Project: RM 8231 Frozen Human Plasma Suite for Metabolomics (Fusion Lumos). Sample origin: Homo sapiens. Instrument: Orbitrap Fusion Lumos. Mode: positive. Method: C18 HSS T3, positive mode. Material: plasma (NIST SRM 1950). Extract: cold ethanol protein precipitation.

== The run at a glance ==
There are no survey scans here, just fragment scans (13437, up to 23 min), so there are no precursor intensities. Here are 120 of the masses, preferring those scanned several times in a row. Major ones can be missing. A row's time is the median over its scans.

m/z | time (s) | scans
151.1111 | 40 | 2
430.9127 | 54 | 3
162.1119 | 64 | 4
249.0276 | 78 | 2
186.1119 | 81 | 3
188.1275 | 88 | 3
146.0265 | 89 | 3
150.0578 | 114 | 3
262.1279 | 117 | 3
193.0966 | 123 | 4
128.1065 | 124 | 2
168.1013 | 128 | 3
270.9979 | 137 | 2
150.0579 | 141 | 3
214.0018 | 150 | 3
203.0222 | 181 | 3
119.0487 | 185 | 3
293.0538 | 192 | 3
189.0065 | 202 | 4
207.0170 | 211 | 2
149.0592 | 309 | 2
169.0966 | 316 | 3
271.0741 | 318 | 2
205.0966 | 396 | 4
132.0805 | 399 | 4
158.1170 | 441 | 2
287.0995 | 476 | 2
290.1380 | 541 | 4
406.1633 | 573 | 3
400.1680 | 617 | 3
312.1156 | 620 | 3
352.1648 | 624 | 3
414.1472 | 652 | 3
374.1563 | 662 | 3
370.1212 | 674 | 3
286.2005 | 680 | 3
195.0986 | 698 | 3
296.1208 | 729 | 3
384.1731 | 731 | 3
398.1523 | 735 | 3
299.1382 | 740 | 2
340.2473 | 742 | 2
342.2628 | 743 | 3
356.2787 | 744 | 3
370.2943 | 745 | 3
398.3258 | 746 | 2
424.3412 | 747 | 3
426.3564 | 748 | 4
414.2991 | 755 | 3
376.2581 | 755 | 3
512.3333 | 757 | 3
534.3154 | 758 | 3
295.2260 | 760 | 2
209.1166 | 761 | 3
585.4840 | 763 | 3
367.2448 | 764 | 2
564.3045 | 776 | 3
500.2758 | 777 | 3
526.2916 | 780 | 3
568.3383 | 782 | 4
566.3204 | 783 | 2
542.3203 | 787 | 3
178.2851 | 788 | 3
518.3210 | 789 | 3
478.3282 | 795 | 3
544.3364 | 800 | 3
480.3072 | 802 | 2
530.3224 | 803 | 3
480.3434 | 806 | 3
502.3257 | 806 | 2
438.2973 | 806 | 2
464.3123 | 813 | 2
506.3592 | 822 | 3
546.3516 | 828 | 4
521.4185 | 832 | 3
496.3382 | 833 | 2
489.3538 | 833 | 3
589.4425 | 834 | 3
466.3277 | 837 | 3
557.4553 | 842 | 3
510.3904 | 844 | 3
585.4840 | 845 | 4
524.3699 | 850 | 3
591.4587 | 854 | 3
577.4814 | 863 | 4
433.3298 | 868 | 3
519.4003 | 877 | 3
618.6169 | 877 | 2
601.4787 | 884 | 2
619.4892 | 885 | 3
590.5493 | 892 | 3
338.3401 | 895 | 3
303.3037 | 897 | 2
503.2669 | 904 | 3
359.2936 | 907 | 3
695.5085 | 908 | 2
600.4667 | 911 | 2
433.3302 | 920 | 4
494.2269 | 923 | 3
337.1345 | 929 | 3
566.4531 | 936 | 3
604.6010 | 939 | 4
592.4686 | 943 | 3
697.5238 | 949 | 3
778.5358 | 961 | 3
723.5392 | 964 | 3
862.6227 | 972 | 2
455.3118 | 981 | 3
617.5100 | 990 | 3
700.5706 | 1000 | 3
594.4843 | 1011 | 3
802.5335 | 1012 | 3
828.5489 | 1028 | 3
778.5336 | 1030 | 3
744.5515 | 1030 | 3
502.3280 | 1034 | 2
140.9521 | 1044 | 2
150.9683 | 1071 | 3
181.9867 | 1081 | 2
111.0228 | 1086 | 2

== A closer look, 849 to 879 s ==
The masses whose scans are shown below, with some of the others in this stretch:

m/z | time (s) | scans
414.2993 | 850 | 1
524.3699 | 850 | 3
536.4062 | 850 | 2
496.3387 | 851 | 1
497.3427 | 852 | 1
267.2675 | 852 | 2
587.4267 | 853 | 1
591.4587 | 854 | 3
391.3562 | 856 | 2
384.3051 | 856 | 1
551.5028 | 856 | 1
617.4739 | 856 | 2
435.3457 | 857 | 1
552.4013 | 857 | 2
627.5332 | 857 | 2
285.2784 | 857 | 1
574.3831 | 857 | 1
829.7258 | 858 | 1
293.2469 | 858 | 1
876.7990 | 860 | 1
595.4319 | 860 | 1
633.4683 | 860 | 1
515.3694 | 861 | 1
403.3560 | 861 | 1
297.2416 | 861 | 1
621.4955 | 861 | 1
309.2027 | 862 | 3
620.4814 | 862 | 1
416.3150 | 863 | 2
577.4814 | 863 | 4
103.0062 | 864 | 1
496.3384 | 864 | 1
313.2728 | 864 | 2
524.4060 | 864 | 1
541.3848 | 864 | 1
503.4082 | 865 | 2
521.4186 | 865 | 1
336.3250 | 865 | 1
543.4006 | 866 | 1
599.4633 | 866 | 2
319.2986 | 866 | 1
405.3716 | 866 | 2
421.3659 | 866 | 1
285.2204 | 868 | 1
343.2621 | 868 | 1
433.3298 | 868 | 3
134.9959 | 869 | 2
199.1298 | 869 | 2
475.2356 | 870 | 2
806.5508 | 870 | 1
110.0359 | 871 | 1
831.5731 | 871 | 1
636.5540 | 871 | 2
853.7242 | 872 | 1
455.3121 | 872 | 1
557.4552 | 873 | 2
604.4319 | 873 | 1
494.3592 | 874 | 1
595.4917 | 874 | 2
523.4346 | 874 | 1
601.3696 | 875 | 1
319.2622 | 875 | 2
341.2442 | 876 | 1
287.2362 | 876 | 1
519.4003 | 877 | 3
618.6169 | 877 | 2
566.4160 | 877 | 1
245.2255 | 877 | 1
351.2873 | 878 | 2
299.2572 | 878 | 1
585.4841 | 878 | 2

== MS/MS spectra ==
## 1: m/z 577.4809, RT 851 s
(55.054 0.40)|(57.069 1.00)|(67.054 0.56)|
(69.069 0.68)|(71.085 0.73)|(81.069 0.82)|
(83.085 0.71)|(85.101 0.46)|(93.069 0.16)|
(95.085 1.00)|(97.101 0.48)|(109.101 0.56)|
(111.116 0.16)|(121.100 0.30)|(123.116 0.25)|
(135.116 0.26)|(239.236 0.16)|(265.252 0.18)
Tentative composition C36H65O5+.
Assigned peaks: 55.054 C4H7+ | 57.069 C4H9+ | 67.054 C5H7+ | 69.069 C5H9+ | 71.085 C5H11+ | 81.069 C6H9+ | 83.085 C6H11+ | 85.101 C6H13+ | 93.069 C7H9+ | 95.085 C7H11+ | 97.101 C7H13+ | 109.101 C8H13+ | 111.116 C8H15+ | 121.100 C9H13+ | 123.116 C9H15+ | 135.116 C10H15+ | 239.236 C16H31O+

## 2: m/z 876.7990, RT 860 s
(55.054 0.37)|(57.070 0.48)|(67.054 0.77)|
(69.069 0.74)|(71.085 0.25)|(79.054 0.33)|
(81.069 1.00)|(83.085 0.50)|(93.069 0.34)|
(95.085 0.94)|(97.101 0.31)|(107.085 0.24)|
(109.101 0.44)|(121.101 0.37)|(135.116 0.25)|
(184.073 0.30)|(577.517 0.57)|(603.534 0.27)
Composition C55H106NO6+; not identified further. Likely class: Glycerolipids.
Assigned peaks: 55.054 C4H7+ | 57.070 C4H9+ | 67.054 C5H7+ | 69.069 C5H9+ | 71.085 C5H11+ | 79.054 C6H7+ | 81.069 C6H9+ | 83.085 C6H11+ | 93.069 C7H9+ | 95.085 C7H11+ | 97.101 C7H13+ | 107.085 C8H11+ | 109.101 C8H13+ | 121.101 C9H13+ | 135.116 C10H15+ | 577.517 C37H69O4+

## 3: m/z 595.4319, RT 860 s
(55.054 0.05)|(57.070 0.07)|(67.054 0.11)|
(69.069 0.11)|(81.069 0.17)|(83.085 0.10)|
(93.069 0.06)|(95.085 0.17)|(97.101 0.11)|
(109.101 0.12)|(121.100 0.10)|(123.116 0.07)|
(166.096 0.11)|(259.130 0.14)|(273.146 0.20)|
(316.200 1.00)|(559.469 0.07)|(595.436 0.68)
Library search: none. Ranked ion formulas (unconfirmed): C36H60NaO5+, score 0.30. Low-mass fragments fit 123.116 C9H15+, 121.100 C9H13+, 109.101 C8H13+, 97.101 C7H13+, 95.085 C7H11+, 93.069 C7H9+, 83.085 C6H11+, 81.069 C6H9+, 69.069 C5H9+, 67.054 C5H7+, 57.070 C4H9+, 55.054 C4H7+.

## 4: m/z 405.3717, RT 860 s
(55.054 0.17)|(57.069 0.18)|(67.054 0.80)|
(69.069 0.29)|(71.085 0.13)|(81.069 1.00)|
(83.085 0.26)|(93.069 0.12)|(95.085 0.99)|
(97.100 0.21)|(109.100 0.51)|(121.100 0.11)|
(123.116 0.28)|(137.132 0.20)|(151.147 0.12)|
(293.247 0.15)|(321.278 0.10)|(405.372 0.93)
Composition C27H49O2+; not identified further. Likely class: Fatty Acyls.
Assigned peaks: 55.054 C4H7+ | 57.069 C4H9+ | 67.054 C5H7+ | 69.069 C5H9+ | 71.085 C5H11+ | 81.069 C6H9+ | 83.085 C6H11+ | 93.069 C7H9+ | 95.085 C7H11+ | 97.100 C7H13+ | 109.100 C8H13+ | 121.100 C9H13+ | 123.116 C9H15+ | 137.132 C10H17+ | 151.147 C11H19+ | 321.278 C21H37O2+ | 405.372 precursor

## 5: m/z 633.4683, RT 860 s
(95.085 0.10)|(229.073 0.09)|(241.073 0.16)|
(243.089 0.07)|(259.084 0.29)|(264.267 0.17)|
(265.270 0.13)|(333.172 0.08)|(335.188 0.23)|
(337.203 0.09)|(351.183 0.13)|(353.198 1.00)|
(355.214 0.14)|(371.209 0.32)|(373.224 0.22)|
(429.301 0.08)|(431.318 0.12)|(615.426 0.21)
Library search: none. No formula scored well. Low-mass fragments fit 95.085 C7H11+.

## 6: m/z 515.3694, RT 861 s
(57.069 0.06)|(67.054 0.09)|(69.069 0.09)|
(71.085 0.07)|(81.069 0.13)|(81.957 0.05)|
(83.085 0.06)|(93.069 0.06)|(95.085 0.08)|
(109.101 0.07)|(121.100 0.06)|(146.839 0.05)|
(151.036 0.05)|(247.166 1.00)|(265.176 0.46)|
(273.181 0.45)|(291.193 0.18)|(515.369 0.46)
Likely formula C30H52O5 ([M+Na]+, ion C30H52NaO5+).
Assigned peaks: 57.069 C4H9+ | 67.054 C5H7+ | 69.069 C5H9+ | 71.085 C5H11+ | 81.069 C6H9+ | 83.085 C6H11+ | 93.069 C7H9+ | 95.085 C7H11+ | 109.101 C8H13+ | 121.100 C9H13+ | 151.036 C6H8NaO3+ | 247.166 C14H24NaO2+ | 265.176 C14H26NaO3+ | 273.181 C16H26NaO2+ | 291.193 C18H27O3+ | 515.369 precursor

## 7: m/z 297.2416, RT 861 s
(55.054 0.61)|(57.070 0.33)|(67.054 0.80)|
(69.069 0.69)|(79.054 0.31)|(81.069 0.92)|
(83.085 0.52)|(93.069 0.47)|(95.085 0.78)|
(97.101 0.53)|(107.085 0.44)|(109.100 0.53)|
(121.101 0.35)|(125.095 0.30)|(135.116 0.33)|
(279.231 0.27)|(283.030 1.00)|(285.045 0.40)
Composition C18H33O3+; not identified further.
Assigned peaks: 55.054 C4H7+ | 57.070 C4H9+ | 67.054 C5H7+ | 69.069 C5H9+ | 79.054 C6H7+ | 81.069 C6H9+ | 83.085 C6H11+ | 93.069 C7H9+ | 95.085 C7H11+ | 97.101 C7H13+ | 107.085 C8H11+ | 109.100 C8H13+ | 121.101 C9H13+ | 125.095 C8H13O+ | 135.116 C10H15+

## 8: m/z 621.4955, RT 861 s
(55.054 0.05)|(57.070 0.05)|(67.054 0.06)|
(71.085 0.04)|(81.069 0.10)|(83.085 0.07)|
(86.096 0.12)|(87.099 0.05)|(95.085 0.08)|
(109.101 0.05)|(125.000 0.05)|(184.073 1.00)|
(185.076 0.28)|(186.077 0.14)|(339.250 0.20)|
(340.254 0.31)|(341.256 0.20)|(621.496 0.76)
Fragments are those of a sphingomyelin. Mass fits SM 28:0;O2, C33H69N2O6P, as [M+H]+.
Assigned peaks: 55.054 C4H7+ | 57.070 C4H9+ | 67.054 C5H7+ | 71.085 C5H11+ | 81.069 C6H9+ | 83.085 C6H11+ | 86.096 C5H12N+ | 95.085 C7H11+ | 109.101 C8H13+ | 125.000 C2H6O4P+ | 184.073 C5H15NO4P+ | 341.256 C22H33N2O+ | 621.496 precursor

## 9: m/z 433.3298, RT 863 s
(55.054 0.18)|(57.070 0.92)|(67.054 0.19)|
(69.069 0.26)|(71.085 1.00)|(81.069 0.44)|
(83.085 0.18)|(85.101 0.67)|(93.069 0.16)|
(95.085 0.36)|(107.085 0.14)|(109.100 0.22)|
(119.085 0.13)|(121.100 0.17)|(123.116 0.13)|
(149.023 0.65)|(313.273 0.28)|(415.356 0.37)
Composition C27H45O4+; not identified further.
Assigned peaks: 55.054 C4H7+ | 57.070 C4H9+ | 67.054 C5H7+ | 69.069 C5H9+ | 71.085 C5H11+ | 81.069 C6H9+ | 83.085 C6H11+ | 85.101 C6H13+ | 93.069 C7H9+ | 95.085 C7H11+ | 107.085 C8H11+ | 109.100 C8H13+ | 119.085 C9H11+ | 121.100 C9H13+ | 123.116 C9H15+ | 149.023 C8H5O3+
Candidates for C27H44O4 [M+H]+, with the chance of each: Isolithocholic acid, acetate-methyl ester, COC(=O)CCC(C)C1CCC2C3CCC4CC(OC(C)=O)CCC4(C)C3CCC12C, p=7% | CC(CC(=O)OCC=CCO)C1CCC2C3CCC4CC(O)CCC4(C)C3CCC12C, p=5% | something else, p=88%

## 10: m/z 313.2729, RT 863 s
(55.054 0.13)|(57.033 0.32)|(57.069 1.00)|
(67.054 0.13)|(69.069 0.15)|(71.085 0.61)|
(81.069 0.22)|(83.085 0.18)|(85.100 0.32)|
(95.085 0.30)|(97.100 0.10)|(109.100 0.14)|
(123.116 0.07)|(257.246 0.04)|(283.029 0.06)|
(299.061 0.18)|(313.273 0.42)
Composition C19H37O3+; not identified further.
Assigned peaks: 55.054 C4H7+ | 57.033 C3H5O+ | 57.069 C4H9+ | 67.054 C5H7+ | 69.069 C5H9+ | 71.085 C5H11+ | 81.069 C6H9+ | 83.085 C6H11+ | 85.100 C6H13+ | 95.085 C7H11+ | 97.100 C7H13+ | 109.100 C8H13+ | 123.116 C9H15+ | 257.246 C16H33O2+ | 313.273 precursor

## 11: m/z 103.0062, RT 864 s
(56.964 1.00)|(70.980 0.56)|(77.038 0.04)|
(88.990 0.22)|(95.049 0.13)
Probably not a sample metabolite as such: calcium adduct ion, CaC2H7O2+.

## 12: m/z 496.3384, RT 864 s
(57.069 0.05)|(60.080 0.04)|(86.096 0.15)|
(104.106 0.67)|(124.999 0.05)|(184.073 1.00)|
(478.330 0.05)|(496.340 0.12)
Fragments are those of a lysophosphatidylcholine. Mass fits LPC 16:0, C24H50NO7P, as [M+H]+.
Assigned peaks: 57.069 C4H9+ | 60.080 C3H10N+ | 86.096 C5H12N+ | 104.106 C5H14NO+ | 124.999 C2H6O4P+ | 184.073 C5H15NO4P+ | 496.340 precursor

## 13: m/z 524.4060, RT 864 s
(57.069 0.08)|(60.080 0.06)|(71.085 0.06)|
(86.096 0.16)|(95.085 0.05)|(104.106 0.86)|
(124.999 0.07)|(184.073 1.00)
Likely formula C27H58NO6P ([M+H]+, ion C27H59NO6P+).
Assigned peaks: 57.069 C4H9+ | 60.080 C3H10N+ | 71.085 C5H11+ | 86.096 C5H12N+ | 95.085 C7H11+ | 104.106 C5H14NO+ | 124.999 C2H6O4P+ | 184.073 C5H15NO4P+

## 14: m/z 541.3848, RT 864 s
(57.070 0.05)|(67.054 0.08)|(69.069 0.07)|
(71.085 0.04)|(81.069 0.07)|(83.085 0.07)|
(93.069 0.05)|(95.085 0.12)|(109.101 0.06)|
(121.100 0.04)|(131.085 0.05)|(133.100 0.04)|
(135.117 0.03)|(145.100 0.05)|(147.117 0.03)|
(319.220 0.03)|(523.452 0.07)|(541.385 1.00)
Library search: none. No formula scored well. Low-mass fragments fit 145.100 C11H13+, 133.100 C10H13+, 131.085 C10H11+, 121.100 C9H13+, 109.101 C8H13+, 95.085 C7H11+, 93.069 C7H9+, 83.085 C6H11+, 81.069 C6H9+, 71.085 C5H11+, 69.069 C5H9+, 67.054 C5H7+, 57.070 C4H9+.

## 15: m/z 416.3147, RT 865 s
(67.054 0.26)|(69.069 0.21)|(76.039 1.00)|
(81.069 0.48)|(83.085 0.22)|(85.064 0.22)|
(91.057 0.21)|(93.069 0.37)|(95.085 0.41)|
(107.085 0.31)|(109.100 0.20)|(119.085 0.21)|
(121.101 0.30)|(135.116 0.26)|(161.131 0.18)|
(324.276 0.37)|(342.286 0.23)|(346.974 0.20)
Tentative composition C26H42NO3+.
Assigned peaks: 67.054 C5H7+ | 69.069 C5H9+ | 76.039 C2H6NO2+ | 81.069 C6H9+ | 83.085 C6H11+ | 85.064 C5H9O+ | 93.069 C7H9+ | 95.085 C7H11+ | 107.085 C8H11+ | 109.100 C8H13+ | 119.085 C9H11+ | 121.101 C9H13+ | 135.116 C10H15+ | 161.131 C12H17+

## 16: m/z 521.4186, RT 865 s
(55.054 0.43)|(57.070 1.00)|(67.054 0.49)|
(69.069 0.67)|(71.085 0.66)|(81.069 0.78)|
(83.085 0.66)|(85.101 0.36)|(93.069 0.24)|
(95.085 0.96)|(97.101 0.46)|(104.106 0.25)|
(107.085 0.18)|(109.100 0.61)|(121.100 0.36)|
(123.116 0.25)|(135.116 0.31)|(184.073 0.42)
Ion C32H57O5+; neutral C32H56O5, RDBE 5; structure open.
Assigned peaks: 55.054 C4H7+ | 57.070 C4H9+ | 67.054 C5H7+ | 69.069 C5H9+ | 71.085 C5H11+ | 81.069 C6H9+ | 83.085 C6H11+ | 85.101 C6H13+ | 93.069 C7H9+ | 95.085 C7H11+ | 97.101 C7H13+ | 107.085 C8H11+ | 109.100 C8H13+ | 121.100 C9H13+ | 123.116 C9H15+ | 135.116 C10H15+

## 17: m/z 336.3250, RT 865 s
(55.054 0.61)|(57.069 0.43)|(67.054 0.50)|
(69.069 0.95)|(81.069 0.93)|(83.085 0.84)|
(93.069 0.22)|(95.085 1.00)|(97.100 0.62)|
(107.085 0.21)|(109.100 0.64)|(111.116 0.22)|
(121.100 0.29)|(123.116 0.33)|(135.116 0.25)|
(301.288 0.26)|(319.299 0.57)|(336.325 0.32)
A weak lead: FA 22:2 amide, C22H41NO, [M+H]+.
Assigned peaks: 55.054 C4H7+ | 57.069 C4H9+ | 67.054 C5H7+ | 69.069 C5H9+ | 81.069 C6H9+ | 83.085 C6H11+ | 93.069 C7H9+ | 95.085 C7H11+ | 97.100 C7H13+ | 107.085 C8H11+ | 109.100 C8H13+ | 111.116 C8H15+ | 121.100 C9H13+ | 123.116 C9H15+ | 135.116 C10H15+ | 301.288 C22H37+ | 336.325 precursor

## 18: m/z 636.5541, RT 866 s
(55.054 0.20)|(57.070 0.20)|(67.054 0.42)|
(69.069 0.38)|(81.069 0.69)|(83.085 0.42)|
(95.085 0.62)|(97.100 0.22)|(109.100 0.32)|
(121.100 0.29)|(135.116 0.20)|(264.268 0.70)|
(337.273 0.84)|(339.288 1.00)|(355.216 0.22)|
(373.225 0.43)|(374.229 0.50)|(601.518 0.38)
Composition C39H74NO5+; not identified further. Likely class: Glycerolipids.
Assigned peaks: 55.054 C4H7+ | 57.070 C4H9+ | 67.054 C5H7+ | 69.069 C5H9+ | 81.069 C6H9+ | 83.085 C6H11+ | 95.085 C7H11+ | 97.100 C7H13+ | 109.100 C8H13+ | 121.100 C9H13+ | 135.116 C10H15+ | 264.268 C18H34N+

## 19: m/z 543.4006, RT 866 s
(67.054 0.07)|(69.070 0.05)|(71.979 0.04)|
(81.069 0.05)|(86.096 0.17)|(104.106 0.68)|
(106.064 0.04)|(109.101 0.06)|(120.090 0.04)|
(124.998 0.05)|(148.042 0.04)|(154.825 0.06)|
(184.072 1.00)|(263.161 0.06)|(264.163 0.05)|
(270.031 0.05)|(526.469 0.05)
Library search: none. No formula scored well. Low-mass fragments fit 109.101 C8H13+, 104.106 C5H14NO+, 86.096 C5H12N+, 67.054 C5H7+. Often a marker: 104.106 (choline); isomers are possible.

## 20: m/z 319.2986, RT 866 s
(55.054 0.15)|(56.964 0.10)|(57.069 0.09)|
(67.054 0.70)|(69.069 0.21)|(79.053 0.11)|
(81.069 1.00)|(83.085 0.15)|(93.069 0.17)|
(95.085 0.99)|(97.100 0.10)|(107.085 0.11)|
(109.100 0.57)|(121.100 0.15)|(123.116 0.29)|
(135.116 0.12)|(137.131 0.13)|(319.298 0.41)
Appears at about the same time as scan 17, and together they fit one molecule, C22H41NO, as [M+H]+ there and [M+H-NH3]+ here. That would make the ion C22H39O+.
Assigned peaks: 55.054 C4H7+ | 57.069 C4H9+ | 67.054 C5H7+ | 69.069 C5H9+ | 79.053 C6H7+ | 81.069 C6H9+ | 83.085 C6H11+ | 93.069 C7H9+ | 95.085 C7H11+ | 97.100 C7H13+ | 107.085 C8H11+ | 109.100 C8H13+ | 121.100 C9H13+ | 123.116 C9H15+ | 135.116 C10H15+ | 137.131 C10H17+ | 319.298 precursor

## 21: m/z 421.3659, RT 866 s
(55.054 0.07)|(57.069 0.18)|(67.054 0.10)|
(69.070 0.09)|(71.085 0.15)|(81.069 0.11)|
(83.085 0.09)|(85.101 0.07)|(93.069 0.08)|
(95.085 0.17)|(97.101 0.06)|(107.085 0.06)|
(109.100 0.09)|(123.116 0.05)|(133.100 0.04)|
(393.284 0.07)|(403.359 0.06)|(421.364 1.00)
Composition C27H49O3+; not identified further.
Assigned peaks: 55.054 C4H7+ | 57.069 C4H9+ | 67.054 C5H7+ | 69.070 C5H9+ | 71.085 C5H11+ | 81.069 C6H9+ | 83.085 C6H11+ | 85.101 C6H13+ | 93.069 C7H9+ | 95.085 C7H11+ | 97.101 C7H13+ | 107.085 C8H11+ | 109.100 C8H13+ | 123.116 C9H15+ | 133.100 C10H13+ | 421.364 precursor

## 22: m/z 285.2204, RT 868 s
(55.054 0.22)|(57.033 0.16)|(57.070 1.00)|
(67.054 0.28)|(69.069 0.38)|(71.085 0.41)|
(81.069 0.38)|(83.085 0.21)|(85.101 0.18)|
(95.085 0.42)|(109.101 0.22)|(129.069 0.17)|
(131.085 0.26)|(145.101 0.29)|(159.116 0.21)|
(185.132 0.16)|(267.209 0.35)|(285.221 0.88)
Composition C20H29O+; not identified further.
Assigned peaks: 55.054 C4H7+ | 57.033 C3H5O+ | 57.070 C4H9+ | 67.054 C5H7+ | 69.069 C5H9+ | 71.085 C5H11+ | 81.069 C6H9+ | 83.085 C6H11+ | 85.101 C6H13+ | 95.085 C7H11+ | 109.101 C8H13+ | 129.069 C10H9+ | 131.085 C10H11+ | 145.101 C11H13+ | 159.116 C12H15+ | 185.132 C14H17+ | 267.209 C20H27+ | 285.221 precursor

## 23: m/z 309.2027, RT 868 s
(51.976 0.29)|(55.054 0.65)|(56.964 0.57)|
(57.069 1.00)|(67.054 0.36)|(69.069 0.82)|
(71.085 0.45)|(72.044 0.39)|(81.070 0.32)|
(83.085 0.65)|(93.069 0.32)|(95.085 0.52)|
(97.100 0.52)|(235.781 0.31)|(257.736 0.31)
Likely formula C16H30O4 ([M+Na]+, ion C16H30NaO4+). This scan alone may not settle the call.
Assigned peaks: 55.054 C4H7+ | 57.069 C4H9+ | 67.054 C5H7+ | 69.069 C5H9+ | 71.085 C5H11+ | 81.070 C6H9+ | 83.085 C6H11+ | 93.069 C7H9+ | 95.085 C7H11+ | 97.100 C7H13+

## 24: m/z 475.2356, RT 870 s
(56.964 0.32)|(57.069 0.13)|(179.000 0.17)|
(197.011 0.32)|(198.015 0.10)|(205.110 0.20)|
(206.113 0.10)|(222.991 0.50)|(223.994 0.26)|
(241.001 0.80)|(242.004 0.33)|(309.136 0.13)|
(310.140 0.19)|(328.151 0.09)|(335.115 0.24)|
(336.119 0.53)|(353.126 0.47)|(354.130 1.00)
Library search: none. No formula scored well. Low-mass fragments fit 57.069 C4H9+.

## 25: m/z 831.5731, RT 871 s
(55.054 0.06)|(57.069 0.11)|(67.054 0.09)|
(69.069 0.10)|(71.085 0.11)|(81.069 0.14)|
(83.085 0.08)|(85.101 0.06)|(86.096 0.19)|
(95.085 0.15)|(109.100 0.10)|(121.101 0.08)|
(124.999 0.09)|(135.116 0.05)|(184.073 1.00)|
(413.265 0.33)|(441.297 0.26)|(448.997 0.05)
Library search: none. No formula scored well. Low-mass fragments fit 121.101 C9H13+, 109.100 C8H13+, 95.085 C7H11+, 86.096 C5H12N+, 85.101 C6H13+, 83.085 C6H11+, 81.069 C6H9+, 71.085 C5H11+, 69.069 C5H9+, 67.054 C5H7+, 57.069 C4H9+, 55.054 C4H7+.

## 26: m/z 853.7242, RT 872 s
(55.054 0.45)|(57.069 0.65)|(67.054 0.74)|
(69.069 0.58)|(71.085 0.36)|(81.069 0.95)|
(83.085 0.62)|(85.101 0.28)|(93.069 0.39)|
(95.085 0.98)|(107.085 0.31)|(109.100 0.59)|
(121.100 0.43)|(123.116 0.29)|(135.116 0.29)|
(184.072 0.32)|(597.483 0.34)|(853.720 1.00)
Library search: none. No formula scored well. Low-mass fragments fit 135.116 C10H15+, 123.116 C9H15+, 121.100 C9H13+, 109.100 C8H13+, 107.085 C8H11+, 95.085 C7H11+, 93.069 C7H9+, 85.101 C6H13+, 83.085 C6H11+, 81.069 C6H9+, 71.085 C5H11+, 69.069 C5H9+, 67.054 C5H7+, 57.069 C4H9+, 55.054 C4H7+.

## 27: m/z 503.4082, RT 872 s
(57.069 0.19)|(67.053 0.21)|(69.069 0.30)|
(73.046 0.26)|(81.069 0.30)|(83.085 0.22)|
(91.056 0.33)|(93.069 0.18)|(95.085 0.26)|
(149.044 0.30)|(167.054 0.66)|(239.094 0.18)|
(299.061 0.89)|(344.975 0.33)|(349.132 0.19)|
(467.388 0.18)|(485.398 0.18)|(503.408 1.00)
Likely siloxane background ion.

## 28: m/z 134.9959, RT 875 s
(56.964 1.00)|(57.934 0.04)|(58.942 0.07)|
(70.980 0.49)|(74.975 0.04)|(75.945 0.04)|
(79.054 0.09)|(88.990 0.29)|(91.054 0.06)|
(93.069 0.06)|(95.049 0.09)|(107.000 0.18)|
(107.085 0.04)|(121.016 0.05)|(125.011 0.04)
Probably not a sample metabolite as such: calcium adduct ion, CaC2H7O4+.

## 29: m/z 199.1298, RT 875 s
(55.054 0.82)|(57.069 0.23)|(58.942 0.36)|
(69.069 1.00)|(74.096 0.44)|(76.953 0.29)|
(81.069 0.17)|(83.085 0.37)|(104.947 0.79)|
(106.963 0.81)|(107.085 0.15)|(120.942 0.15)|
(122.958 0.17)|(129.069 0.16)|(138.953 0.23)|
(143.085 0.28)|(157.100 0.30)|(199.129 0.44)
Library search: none. No formula scored well. Low-mass fragments fit 74.096 C4H12N+, 57.069 C4H9+.

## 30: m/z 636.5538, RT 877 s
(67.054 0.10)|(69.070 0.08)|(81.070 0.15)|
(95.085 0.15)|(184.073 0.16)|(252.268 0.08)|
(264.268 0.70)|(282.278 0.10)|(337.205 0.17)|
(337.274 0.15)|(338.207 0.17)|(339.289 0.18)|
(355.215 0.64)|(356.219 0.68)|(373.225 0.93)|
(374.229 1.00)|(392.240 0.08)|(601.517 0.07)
Tentative composition C39H74NO5+. Some main peaks are unassigned, so the spectrum may be mixed.

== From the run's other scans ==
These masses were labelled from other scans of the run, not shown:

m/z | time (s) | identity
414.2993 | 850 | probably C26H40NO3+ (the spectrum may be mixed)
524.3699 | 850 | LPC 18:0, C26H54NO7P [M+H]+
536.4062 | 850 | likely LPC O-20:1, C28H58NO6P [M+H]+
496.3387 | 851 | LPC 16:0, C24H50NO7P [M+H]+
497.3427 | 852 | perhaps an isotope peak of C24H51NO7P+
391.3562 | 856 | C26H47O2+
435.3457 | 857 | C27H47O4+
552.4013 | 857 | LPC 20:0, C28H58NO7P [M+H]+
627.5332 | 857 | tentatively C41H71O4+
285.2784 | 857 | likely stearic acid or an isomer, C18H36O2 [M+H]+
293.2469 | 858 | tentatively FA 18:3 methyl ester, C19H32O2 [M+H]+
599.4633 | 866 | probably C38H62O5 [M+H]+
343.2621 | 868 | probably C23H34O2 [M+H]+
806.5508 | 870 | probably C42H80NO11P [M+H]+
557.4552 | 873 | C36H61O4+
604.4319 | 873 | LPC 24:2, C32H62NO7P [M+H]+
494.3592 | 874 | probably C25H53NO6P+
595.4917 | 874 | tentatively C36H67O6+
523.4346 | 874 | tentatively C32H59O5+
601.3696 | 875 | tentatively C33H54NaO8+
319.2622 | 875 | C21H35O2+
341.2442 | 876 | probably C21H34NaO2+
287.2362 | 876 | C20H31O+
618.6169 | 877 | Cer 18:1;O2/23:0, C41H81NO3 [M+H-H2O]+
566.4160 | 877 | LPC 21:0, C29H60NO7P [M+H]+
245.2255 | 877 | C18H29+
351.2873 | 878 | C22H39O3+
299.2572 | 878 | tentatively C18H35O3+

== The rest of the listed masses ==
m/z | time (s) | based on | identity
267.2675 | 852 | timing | probably [M+H-H2O]+ of the molecule that gives 285.2784 (likely stearic acid or an isomer)
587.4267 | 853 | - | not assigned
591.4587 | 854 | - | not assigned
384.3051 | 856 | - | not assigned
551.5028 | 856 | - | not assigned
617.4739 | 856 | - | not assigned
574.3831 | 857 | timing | probably [M+Na]+ of the molecule that gives 552.4013 (LPC 20:0)
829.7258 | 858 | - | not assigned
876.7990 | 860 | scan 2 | C55H106NO6+
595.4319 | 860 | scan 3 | not assigned
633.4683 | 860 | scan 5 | not assigned
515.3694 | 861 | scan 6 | probably C30H52O5 [M+Na]+
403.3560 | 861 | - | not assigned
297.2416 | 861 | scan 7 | C18H33O3+
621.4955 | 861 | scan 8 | SM 28:0;O2, C33H69N2O6P [M+H]+
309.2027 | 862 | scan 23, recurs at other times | probably C16H30O4 [M+Na]+ (perhaps background, or a peak's tail)
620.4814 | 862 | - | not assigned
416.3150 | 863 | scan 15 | tentatively C26H42NO3+
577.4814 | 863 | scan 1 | tentatively C36H65O5+
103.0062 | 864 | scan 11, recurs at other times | probably a calcium adduct ion (perhaps background, or a peak's tail)
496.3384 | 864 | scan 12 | LPC 16:0, C24H50NO7P [M+H]+
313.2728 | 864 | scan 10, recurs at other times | C19H37O3+ (perhaps background, or a peak's tail)
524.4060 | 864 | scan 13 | probably C27H58NO6P [M+H]+
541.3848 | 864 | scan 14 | not assigned
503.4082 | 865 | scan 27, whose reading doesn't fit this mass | not assigned
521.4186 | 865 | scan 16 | C32H57O5+
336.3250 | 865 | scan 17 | tentatively FA 22:2 amide, C22H41NO [M+H]+, usually a lab contaminant
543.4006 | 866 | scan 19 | not assigned
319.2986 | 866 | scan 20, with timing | probably [M+H-NH3]+ of the molecule that gives 336.3250 (tentatively FA 22:2 amide), usually a lab contaminant
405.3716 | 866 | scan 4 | C27H49O2+
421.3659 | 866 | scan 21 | C27H49O3+
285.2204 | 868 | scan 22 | C20H29O+
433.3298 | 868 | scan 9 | C27H45O4+
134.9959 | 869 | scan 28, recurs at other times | probably a calcium adduct ion (perhaps background, or a peak's tail)
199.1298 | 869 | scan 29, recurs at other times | not assigned (perhaps background, or a peak's tail)
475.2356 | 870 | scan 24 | not assigned
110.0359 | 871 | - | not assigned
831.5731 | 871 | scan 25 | not assigned
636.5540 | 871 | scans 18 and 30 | C39H74NO5+
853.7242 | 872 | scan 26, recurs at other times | not assigned (perhaps background, or a peak's tail)
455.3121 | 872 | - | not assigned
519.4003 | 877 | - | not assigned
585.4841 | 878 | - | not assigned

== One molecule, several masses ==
- At 857 s, 2 masses probably come from one molecule, LPC 20:0 (C28H58NO7P): 552.4013 [M+H]+ and 574.3831 [M+Na]+.
- At 857 s, 2 masses probably come from one molecule, likely stearic acid or an isomer (C18H36O2): 285.2784 [M+H]+ and 267.2675 [M+H-H2O]+.
- At 865 s, 2 masses probably come from one molecule, tentatively FA 22:2 amide (C22H41NO), usually a lab contaminant: 336.3250 [M+H]+ and 319.2986 [M+H-NH3]+.